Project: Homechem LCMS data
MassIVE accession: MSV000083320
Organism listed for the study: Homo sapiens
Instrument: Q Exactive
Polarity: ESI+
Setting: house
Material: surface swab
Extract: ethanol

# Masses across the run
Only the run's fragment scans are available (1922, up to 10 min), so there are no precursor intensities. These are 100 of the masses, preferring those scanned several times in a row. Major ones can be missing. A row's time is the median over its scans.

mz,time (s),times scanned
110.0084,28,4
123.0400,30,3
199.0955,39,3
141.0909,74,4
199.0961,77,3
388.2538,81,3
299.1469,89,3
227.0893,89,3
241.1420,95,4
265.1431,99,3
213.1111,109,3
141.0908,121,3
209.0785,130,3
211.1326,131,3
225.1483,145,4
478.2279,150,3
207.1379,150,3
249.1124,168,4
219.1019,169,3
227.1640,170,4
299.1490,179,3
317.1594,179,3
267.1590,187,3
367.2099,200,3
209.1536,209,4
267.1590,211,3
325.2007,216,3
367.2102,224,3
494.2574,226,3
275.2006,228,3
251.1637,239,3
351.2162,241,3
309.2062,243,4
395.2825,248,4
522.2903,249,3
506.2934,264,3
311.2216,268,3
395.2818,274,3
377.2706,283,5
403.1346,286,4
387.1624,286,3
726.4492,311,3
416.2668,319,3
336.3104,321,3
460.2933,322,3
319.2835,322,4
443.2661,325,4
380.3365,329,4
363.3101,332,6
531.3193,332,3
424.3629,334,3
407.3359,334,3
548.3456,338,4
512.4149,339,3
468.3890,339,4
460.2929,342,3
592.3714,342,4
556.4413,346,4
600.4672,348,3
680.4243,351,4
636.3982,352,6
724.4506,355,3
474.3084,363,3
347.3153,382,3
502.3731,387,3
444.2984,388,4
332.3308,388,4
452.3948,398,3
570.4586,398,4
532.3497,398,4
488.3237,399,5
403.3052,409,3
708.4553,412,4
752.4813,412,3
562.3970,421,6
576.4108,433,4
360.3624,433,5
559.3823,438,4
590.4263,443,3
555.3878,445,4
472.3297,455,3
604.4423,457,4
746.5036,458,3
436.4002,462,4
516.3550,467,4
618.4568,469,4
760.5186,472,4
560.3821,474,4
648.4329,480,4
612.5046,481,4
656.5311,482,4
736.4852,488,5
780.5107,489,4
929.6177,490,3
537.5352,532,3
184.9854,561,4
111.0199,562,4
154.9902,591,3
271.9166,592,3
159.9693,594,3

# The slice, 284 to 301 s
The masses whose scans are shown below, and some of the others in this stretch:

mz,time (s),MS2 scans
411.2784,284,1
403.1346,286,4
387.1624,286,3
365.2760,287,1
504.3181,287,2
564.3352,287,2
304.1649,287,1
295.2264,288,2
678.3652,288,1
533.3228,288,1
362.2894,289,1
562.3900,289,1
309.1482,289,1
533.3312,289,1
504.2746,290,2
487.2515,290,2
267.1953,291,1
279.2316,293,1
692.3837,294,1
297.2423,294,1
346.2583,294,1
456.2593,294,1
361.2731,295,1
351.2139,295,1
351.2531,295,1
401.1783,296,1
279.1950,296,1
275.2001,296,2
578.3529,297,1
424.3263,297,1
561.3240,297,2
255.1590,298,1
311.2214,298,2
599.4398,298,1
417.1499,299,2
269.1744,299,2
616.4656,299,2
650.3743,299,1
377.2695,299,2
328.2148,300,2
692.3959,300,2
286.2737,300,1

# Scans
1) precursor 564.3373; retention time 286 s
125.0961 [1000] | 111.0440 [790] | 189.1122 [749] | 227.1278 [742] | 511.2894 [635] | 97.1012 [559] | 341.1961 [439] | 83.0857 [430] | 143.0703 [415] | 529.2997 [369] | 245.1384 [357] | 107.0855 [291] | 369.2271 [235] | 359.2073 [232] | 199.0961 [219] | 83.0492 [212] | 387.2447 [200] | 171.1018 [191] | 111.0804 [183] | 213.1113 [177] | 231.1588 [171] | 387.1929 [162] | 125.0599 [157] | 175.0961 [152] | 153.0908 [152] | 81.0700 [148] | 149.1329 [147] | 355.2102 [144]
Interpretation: Likely formula C27H46O11 ([M+NH4]+, ion C27H50NO11+). Confidence 0.96.
Assigned peaks: 81.0700 C6H9+ | 83.0492 C5H7O+ | 83.0857 C6H11+ | 97.1012 C7H13+ | 107.0855 C8H11+ | 111.0440 C6H7O2+ | 111.0804 C7H11O+ | 125.0599 C7H9O2+ | 125.0961 C8H13O+ | 143.0703 C7H11O3+ | 149.1329 C11H17+ | 153.0908 C9H13O2+ | 171.1018 C9H15O3+ | 175.0961 C8H15O4+ | 189.1122 C9H17O4+ | 199.0961 C10H15O4+ | 213.1113 C11H17O4+ | 227.1278 C12H19O4+ | 231.1588 C12H23O4+ | 245.1384 C12H21O5+ | 341.1961 C18H29O6+ | 355.2102 C19H31O6+ | 359.2073 C18H31O7+ | 369.2271 C20H33O6+ | 511.2894 C27H43O9+ | 529.2997 C27H45O10+

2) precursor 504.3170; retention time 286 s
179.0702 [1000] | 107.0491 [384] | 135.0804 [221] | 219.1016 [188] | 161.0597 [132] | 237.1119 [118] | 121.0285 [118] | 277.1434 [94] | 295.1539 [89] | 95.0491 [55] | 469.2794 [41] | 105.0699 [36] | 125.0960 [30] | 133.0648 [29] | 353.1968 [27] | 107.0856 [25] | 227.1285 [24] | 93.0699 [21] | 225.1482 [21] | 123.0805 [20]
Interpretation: By mass alone: 135.0804 C9H11O+, 107.0491 C7H7O+, 95.0491 C6H7O+.

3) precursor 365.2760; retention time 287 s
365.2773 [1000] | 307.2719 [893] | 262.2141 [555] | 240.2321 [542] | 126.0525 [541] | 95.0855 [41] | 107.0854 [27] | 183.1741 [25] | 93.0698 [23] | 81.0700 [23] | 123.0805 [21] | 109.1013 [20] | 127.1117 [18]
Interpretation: Lauramidopropyl betaine, CCCCCCCCCCCC(=O)NCCC[N+](C)(C)CC(=O)[O-] or a close isomer (C19H38N2O3, [M+Na]+). Confidence 0.93. Class: Carboxylic acids and derivatives.
Assigned peaks: 95.0855 C7H11+ | 126.0525 C4H9NNaO2+ | 240.2321 C15H30NO+ | 262.2141 C15H29NNaO+ | 307.2719 C17H36N2NaO+ | 365.2773 C19H38N2NaO3+ precursor

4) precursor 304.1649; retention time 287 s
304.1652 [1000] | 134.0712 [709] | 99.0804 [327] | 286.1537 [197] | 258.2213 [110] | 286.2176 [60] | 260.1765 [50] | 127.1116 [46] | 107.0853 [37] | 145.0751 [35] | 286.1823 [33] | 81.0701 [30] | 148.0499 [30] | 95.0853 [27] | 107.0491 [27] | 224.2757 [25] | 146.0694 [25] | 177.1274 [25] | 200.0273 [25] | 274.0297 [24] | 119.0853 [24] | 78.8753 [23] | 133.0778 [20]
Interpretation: Composition C16H22N3O3+; not identified further. Confidence 0.93.
Assigned peaks: 81.0701 C6H9+ | 99.0804 C6H11O+ | 107.0853 C8H11+ | 127.1116 C8H15O+ | 134.0712 C7H8N3+ | 145.0751 C9H9N2+ | 148.0499 C7H6N3O+ | 260.1765 C15H22N3O+ | 286.1537 C16H20N3O2+ | 304.1652 C16H22N3O3+ precursor

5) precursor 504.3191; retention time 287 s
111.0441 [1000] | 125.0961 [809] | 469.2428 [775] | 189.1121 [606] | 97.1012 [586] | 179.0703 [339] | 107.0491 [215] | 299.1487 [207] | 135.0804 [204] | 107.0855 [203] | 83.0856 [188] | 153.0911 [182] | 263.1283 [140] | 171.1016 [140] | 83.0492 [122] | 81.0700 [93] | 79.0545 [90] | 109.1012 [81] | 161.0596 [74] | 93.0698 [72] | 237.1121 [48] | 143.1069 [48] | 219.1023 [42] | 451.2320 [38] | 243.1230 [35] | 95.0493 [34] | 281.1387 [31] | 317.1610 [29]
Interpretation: By mass alone: 171.1016 C9H15O3+, 135.0804 C9H11O+, 125.0961 C8H13O+, 111.0441 C6H7O2+, 109.1012 C8H13+, 107.0855 C8H11+, 107.0491 C7H7O+, 97.1012 C7H13+, 93.0698 C7H9+, 83.0856 C6H11+, 83.0492 C5H7O+, 81.0700 C6H9+, 79.0545 C6H7+.

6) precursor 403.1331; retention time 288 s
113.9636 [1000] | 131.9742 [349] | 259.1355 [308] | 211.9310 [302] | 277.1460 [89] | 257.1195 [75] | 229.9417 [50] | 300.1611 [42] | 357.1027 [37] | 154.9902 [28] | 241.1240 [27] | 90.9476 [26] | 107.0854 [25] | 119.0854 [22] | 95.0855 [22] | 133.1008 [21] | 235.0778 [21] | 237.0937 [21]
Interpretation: Reads as iron adduct ion (FeC16H31N2O4S+). Confidence 0.83.

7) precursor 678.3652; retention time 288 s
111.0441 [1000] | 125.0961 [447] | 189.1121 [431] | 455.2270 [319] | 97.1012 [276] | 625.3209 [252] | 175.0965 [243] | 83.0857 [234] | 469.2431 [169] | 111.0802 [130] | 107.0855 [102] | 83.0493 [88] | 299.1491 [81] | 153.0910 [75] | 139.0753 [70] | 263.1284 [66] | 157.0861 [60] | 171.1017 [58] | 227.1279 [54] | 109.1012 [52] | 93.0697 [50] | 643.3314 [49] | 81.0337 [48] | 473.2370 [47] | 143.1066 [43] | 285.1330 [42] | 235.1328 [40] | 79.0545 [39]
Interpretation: Tentative composition C32H56NO14+. Confidence 0.60.
Assigned peaks: 81.0337 C5H5O+ | 83.0493 C5H7O+ | 83.0857 C6H11+ | 93.0697 C7H9+ | 97.1012 C7H13+ | 107.0855 C8H11+ | 109.1012 C8H13+ | 111.0441 C6H7O2+ | 111.0802 C7H11O+ | 125.0961 C8H13O+ | 139.0753 C8H11O2+ | 143.1066 C8H15O2+ | 153.0910 C9H13O2+ | 157.0861 C8H13O3+ | 171.1017 C9H15O3+ | 175.0965 C8H15O4+ | 189.1121 C9H17O4+ | 227.1279 C12H19O4+ | 235.1328 C14H19O3+ | 263.1284 C15H19O4+ | 285.1330 C14H21O6+ | 299.1491 C15H23O6+ | 455.2270 C23H35O9+ | 469.2431 C24H37O9+ | 473.2370 C23H37O10+ | 625.3209 C32H49O12+ | 643.3314 C32H51O13+

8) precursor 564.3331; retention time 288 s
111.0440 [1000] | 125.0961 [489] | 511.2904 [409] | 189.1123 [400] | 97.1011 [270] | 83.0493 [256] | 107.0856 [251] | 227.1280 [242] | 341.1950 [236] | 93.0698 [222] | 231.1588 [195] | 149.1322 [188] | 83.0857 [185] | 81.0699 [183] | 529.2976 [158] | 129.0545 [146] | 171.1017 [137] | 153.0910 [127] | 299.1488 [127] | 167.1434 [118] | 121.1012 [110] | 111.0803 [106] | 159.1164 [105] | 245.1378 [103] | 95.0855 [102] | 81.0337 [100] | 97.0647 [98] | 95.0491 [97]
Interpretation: Mass differences fit H2O + NH3 to 529.2976. By mass alone: 171.1017 C9H15O3+, 167.1434 C11H19O+, 159.1164 C12H15+, 149.1322 C11H17+, 129.0545 C6H9O3+, 125.0961 C8H13O+, 121.1012 C9H13+, 111.0803 C7H11O+, 111.0440 C6H7O2+, 107.0856 C8H11+, 97.1011 C7H13+, 97.0647 C6H9O+, 95.0855 C7H11+, 95.0491 C6H7O+, 93.0698 C7H9+, 83.0857 C6H11+, 83.0493 C5H7O+, 81.0699 C6H9+, 81.0337 C5H5O+. Tentative formulas, best first: C34H46NO6+, score 0.31.

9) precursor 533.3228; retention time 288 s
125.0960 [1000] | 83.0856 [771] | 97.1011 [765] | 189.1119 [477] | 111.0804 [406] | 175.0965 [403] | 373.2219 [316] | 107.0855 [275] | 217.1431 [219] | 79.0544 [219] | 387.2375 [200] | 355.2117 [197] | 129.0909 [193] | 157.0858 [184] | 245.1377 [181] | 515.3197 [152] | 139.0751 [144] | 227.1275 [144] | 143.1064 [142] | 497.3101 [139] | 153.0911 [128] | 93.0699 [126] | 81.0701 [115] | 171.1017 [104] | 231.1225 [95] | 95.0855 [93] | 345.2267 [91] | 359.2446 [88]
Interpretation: By mass alone: 171.1017 C9H15O3+, 157.0858 C8H13O3+, 143.1064 C8H15O2+, 129.0909 C7H13O2+, 125.0960 C8H13O+, 111.0804 C7H11O+, 107.0855 C8H11+, 97.1011 C7H13+, 95.0855 C7H11+, 93.0699 C7H9+, 83.0856 C6H11+, 81.0701 C6H9+, 79.0544 C6H7+. Tentative formulas, best first: C29H45N2O7+, score 0.30.

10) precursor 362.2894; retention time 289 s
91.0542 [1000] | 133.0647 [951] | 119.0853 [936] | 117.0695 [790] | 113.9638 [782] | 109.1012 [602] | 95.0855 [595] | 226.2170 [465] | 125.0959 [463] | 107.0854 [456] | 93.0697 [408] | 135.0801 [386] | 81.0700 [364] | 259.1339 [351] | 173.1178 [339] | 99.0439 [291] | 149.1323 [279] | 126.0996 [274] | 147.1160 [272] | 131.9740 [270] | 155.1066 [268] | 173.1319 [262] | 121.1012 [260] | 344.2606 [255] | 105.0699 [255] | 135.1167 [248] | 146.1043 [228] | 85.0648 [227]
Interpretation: Composition C19H40NO5+; not identified further. Confidence 0.95. Class: Fatty Acyls. A better scan would help confirm this.
Assigned peaks: 81.0700 C6H9+ | 85.0648 C5H9O+ | 91.0542 C7H7+ | 93.0697 C7H9+ | 95.0855 C7H11+ | 99.0439 C5H7O2+ | 105.0699 C8H9+ | 107.0854 C8H11+ | 109.1012 C8H13+ | 117.0695 C9H9+ | 119.0853 C9H11+ | 121.1012 C9H13+ | 125.0959 C8H13O+ | 133.0647 C9H9O+ | 135.0801 C9H11O+ | 135.1167 C10H15+ | 147.1160 C11H15+ | 149.1323 C11H17+ | 155.1066 C9H15O2+ | 173.1178 C9H17O3+ | 173.1319 C13H17+ | 226.2170 C14H28NO+

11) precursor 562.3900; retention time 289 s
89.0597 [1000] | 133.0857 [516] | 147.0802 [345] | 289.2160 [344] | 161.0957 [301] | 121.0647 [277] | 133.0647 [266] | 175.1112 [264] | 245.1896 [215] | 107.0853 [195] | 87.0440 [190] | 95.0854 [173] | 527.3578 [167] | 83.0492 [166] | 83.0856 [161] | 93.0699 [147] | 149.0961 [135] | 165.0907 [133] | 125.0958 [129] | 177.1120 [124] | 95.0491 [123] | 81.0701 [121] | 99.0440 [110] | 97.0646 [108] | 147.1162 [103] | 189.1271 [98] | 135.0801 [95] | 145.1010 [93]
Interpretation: By mass alone: 149.0961 C10H13O+, 147.1162 C11H15+, 145.1010 C11H13+, 135.0801 C9H11O+, 133.0857 C6H13O3+, 125.0958 C8H13O+, 121.0647 C8H9O+, 107.0853 C8H11+, 99.0440 C5H7O2+, 97.0646 C6H9O+, 95.0854 C7H11+, 95.0491 C6H7O+, 93.0699 C7H9+, 89.0597 C4H9O2+, 87.0440 C4H7O2+, 83.0856 C6H11+, 83.0492 C5H7O+, 81.0701 C6H9+. Often a marker: 133.0857 (polyethylene glycol unit), 89.0597 (polyethylene glycol unit); isomers are possible.

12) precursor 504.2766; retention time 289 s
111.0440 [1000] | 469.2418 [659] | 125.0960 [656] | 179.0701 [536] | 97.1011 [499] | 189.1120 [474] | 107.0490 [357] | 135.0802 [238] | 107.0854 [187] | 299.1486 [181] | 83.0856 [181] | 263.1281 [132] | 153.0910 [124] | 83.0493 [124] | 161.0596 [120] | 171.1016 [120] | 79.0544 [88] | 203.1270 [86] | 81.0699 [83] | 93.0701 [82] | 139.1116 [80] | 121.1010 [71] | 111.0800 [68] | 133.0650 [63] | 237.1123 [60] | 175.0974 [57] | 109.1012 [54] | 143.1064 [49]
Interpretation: By mass alone: 171.1016 C9H15O3+, 139.1116 C9H15O+, 135.0802 C9H11O+, 125.0960 C8H13O+, 121.1010 C9H13+, 111.0440 C6H7O2+, 109.1012 C8H13+, 107.0854 C8H11+, 107.0490 C7H7O+, 97.1011 C7H13+, 93.0701 C7H9+, 83.0856 C6H11+, 83.0493 C5H7O+, 81.0699 C6H9+, 79.0544 C6H7+. Tentative formulas, best first: C28H42NO5S+, score 0.24.

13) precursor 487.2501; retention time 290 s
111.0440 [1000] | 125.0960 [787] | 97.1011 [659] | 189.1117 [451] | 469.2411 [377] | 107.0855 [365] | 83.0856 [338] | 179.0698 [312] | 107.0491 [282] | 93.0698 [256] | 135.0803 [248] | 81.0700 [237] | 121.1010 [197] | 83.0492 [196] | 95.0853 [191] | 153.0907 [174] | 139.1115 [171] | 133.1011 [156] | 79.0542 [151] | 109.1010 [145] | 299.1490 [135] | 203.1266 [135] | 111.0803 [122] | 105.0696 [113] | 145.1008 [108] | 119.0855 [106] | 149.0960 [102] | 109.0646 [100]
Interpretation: Tentative composition C22H40NaO10+. Another ion of the same compound would help confirm this. Confidence 0.68.
Assigned peaks: 79.0542 C6H7+ | 81.0700 C6H9+ | 83.0492 C5H7O+ | 83.0856 C6H11+ | 93.0698 C7H9+ | 95.0853 C7H11+ | 97.1011 C7H13+ | 105.0696 C8H9+ | 107.0491 C7H7O+ | 107.0855 C8H11+ | 109.0646 C7H9O+ | 109.1010 C8H13+ | 111.0440 C6H7O2+ | 111.0803 C7H11O+ | 119.0855 C9H11+ | 121.1010 C9H13+ | 125.0960 C8H13O+ | 133.1011 C10H13+ | 135.0803 C9H11O+ | 139.1115 C9H15O+ | 145.1008 C11H13+ | 149.0960 C10H13O+ | 153.0907 C9H13O2+ | 179.0698 C10H11O3+ | 189.1117 C9H17O4+ | 203.1266 C10H19O4+ | 299.1490 C15H23O6+ | 469.2411 C22H38NaO9+

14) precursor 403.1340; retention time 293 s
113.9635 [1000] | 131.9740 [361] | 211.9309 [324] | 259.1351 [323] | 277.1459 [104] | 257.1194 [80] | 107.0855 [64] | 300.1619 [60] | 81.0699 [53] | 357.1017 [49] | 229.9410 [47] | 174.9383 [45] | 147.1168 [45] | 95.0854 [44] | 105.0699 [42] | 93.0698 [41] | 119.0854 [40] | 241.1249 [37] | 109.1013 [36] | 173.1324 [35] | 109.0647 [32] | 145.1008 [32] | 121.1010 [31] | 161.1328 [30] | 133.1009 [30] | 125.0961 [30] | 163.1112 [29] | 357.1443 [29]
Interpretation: Reads as iron adduct ion (FeC16H31N2O4S+). Confidence 0.83.

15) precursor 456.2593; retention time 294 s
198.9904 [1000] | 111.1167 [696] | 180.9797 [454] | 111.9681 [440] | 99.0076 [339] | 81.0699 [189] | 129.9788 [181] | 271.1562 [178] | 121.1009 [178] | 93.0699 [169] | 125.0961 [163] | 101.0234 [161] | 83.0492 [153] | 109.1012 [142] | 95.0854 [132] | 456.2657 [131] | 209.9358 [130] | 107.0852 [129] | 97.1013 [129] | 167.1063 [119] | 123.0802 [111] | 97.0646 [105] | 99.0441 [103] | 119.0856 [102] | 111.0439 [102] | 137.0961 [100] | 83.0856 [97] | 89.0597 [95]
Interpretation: Tentative composition C20H42NO8S+. Confidence 0.79.
Assigned peaks: 81.0699 C6H9+ | 83.0492 C5H7O+ | 83.0856 C6H11+ | 89.0597 C4H9O2+ | 93.0699 C7H9+ | 95.0854 C7H11+ | 97.0646 C6H9O+ | 97.1013 C7H13+ | 99.0076 C4H3O3+ | 99.0441 C5H7O2+ | 101.0234 C4H5O3+ | 107.0852 C8H11+ | 109.1012 C8H13+ | 111.0439 C6H7O2+ | 111.1167 C8H15+ | 119.0856 C9H11+ | 121.1009 C9H13+ | 123.0802 C8H11O+ | 125.0961 C8H13O+ | 137.0961 C9H13O+ | 167.1063 C10H15O2+ | 180.9797 C4H5O6S+ | 198.9904 C4H7O7S+ | 456.2657 C20H42NO8S+ precursor

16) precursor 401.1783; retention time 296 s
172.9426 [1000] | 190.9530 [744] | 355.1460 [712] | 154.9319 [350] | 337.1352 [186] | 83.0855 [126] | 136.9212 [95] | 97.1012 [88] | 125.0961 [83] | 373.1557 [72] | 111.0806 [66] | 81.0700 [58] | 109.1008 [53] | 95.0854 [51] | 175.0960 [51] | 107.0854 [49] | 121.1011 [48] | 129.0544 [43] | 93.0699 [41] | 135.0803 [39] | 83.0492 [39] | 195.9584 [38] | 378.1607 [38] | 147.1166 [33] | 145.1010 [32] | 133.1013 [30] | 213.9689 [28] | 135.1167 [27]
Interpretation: By mass alone: 125.0961 C8H13O+, 111.0806 C7H11O+, 109.1008 C8H13+, 97.1012 C7H13+, 95.0854 C7H11+, 83.0855 C6H11+, 81.0700 C6H9+.

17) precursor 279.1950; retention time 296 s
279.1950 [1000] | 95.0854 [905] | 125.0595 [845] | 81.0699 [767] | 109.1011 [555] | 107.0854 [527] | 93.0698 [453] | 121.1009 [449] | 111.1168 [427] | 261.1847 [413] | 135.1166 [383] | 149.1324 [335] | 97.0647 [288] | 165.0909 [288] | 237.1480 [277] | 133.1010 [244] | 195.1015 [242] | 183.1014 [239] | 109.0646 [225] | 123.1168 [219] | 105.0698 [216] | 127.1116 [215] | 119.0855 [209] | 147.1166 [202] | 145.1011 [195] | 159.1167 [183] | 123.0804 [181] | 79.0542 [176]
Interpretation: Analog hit: b-Caryophyllene oxide | C=C1CCC2OC2(C)CCC2C1CC2(C)C | [M+H]+ | delta +58.0055 | +C2H2O2. (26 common, 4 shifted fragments) That gives C17H26O3 ([M+H]+). Treat the relationship as a lead only.
Assigned peaks: 79.0542 C6H7+ | 81.0699 C6H9+ | 93.0698 C7H9+ | 95.0854 C7H11+ | 97.0647 C6H9O+ | 105.0698 C8H9+ | 107.0854 C8H11+ | 109.0646 C7H9O+ | 109.1011 C8H13+ | 111.1168 C8H15+ | 119.0855 C9H11+ | 121.1009 C9H13+ | 123.0804 C8H11O+ | 123.1168 C9H15+ | 125.0595 C7H9O2+ | 133.1010 C10H13+ | 135.1166 C10H15+ | 145.1011 C11H13+ | 147.1166 C11H15+ | 149.1324 C11H17+ | 159.1167 C12H15+ | 165.0909 C10H13O2+ | 183.1014 C10H15O3+ | 195.1015 C11H15O3+ | 261.1847 C17H25O2+ | 279.1950 C17H27O3+ precursor

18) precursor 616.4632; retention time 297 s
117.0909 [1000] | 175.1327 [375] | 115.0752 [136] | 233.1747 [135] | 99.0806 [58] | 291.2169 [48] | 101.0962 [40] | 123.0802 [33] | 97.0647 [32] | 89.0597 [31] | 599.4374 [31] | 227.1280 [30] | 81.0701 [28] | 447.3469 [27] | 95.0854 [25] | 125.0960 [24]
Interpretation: PPG (10), CC(O)COC(C)COC(C)COC(C)COC(C)COC(C)COC(C)COC(C)COC(C)COC(C)CO or a close isomer (C30H62O11, [M+NH4]+). Confidence 0.94. Class: Organooxygen compounds.
Ranked candidates for C30H62O11 [M+NH4]+: PPG (10), CC(O)COC(C)COC(C)COC(C)COC(C)COC(C)COC(C)COC(C)COC(C)COC(C)CO 47% | CC(O)COC(C)COC(C)COC(C)COC(C)COCC(C)OCC(C)OCC(C)OCC(C)OCC(C)O 10% | none of these 43%
Assigned peaks: 99.0806 C6H11O+ | 115.0752 C6H11O2+ | 117.0909 C6H13O2+ | 175.1327 C9H19O3+ | 233.1747 C12H25O4+ | 291.2169 C15H31O5+

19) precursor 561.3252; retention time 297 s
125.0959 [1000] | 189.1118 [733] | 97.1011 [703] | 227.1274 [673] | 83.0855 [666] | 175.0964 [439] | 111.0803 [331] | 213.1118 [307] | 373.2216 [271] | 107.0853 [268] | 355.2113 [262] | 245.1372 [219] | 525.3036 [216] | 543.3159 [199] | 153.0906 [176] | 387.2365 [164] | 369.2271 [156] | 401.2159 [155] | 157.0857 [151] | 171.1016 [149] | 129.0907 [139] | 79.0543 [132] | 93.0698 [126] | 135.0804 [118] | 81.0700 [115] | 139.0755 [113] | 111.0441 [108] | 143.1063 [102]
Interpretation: Tentative composition C28H49O11+.
Assigned peaks: 79.0543 C6H7+ | 81.0700 C6H9+ | 83.0855 C6H11+ | 93.0698 C7H9+ | 97.1011 C7H13+ | 107.0853 C8H11+ | 111.0441 C6H7O2+ | 111.0803 C7H11O+ | 125.0959 C8H13O+ | 129.0907 C7H13O2+ | 135.0804 C9H11O+ | 139.0755 C8H11O2+ | 143.1063 C8H15O2+ | 153.0906 C9H13O2+ | 157.0857 C8H13O3+ | 171.1016 C9H15O3+ | 175.0964 C8H15O4+ | 189.1118 C9H17O4+ | 213.1118 C11H17O4+ | 227.1274 C12H19O4+ | 245.1372 C12H21O5+ | 355.2113 C19H31O6+ | 369.2271 C20H33O6+ | 373.2216 C19H33O7+ | 387.2365 C20H35O7+ | 401.2159 C20H33O8+ | 525.3036 C28H45O9+ | 543.3159 C28H47O10+

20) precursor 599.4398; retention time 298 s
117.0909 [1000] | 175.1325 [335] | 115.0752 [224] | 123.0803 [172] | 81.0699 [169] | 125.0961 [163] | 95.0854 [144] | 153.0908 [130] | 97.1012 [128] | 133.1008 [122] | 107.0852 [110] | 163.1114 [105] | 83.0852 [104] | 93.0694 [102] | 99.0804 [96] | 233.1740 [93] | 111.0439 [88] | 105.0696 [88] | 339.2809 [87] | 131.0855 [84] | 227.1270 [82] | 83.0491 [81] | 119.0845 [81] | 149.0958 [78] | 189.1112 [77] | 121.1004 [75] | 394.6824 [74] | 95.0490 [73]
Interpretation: Appears at about the same time as scan 18, and together they fit one molecule, C30H62O11, as [M+NH4]+ there and [M+H]+ here. Without that clue: By mass alone: 163.1114 C11H15O+, 149.0958 C10H13O+, 133.1008 C10H13+, 131.0855 C10H11+, 125.0961 C8H13O+, 123.0803 C8H11O+, 121.1004 C9H13+, 117.0909 C6H13O2+, 115.0752 C6H11O2+, 111.0439 C6H7O2+, 107.0852 C8H11+, 105.0696 C8H9+, 99.0804 C6H11O+, 97.1012 C7H13+, 95.0854 C7H11+, 95.0490 C6H7O+, 93.0694 C7H9+, 83.0852 C6H11+, 83.0491 C5H7O+, 81.0699 C6H9+. Tentative formulas, best first: C36H59N2O5+, score 0.14.

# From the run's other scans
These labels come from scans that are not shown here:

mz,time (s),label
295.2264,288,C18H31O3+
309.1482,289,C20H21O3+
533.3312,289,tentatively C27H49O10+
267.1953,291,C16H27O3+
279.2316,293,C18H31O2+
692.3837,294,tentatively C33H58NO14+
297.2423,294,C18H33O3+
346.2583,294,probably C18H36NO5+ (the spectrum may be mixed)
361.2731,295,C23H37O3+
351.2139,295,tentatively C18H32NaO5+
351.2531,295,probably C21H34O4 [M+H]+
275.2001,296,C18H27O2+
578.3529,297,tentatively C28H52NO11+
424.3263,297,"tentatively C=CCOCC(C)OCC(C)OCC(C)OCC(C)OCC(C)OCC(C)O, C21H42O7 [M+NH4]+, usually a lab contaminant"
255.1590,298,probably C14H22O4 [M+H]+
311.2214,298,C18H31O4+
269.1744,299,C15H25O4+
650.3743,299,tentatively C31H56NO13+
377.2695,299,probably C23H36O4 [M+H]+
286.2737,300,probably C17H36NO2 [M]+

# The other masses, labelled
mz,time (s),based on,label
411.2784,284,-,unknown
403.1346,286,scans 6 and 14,probably an iron adduct ion
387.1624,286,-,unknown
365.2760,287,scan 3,"Lauramidopropyl betaine or an isomer, C19H38N2O3 [M+Na]+, usually a lab contaminant"
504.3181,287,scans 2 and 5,unknown
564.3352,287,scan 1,probably C27H46O11 [M+NH4]+
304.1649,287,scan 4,C16H22N3O3+
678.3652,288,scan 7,tentatively C32H56NO14+
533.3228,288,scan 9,unknown
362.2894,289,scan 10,probably C19H40NO5+
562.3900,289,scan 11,unknown
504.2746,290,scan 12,unknown
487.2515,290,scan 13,tentatively C22H40NaO10+
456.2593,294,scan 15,tentatively C20H42NO8S+
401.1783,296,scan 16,unknown
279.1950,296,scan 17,probably C17H26O3 [M+H]+
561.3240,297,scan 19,tentatively C28H49O11+
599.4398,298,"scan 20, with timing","probably [M+H]+ of the molecule that gives 616.4656 (PPG (10) or an isomer), usually a lab contaminant"
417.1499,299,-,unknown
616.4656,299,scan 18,"PPG (10) or an isomer, C30H62O11 [M+NH4]+, usually a lab contaminant"
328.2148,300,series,"likely an ethoxylated polymer, in a series 44.026 Da apart in neutral mass"
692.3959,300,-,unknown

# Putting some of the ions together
- At 299 s, 2 masses probably come from one molecule, PPG (10) or an isomer (C30H62O11), usually a lab contaminant: 616.4656 [M+NH4]+ and 599.4398 [M+H]+.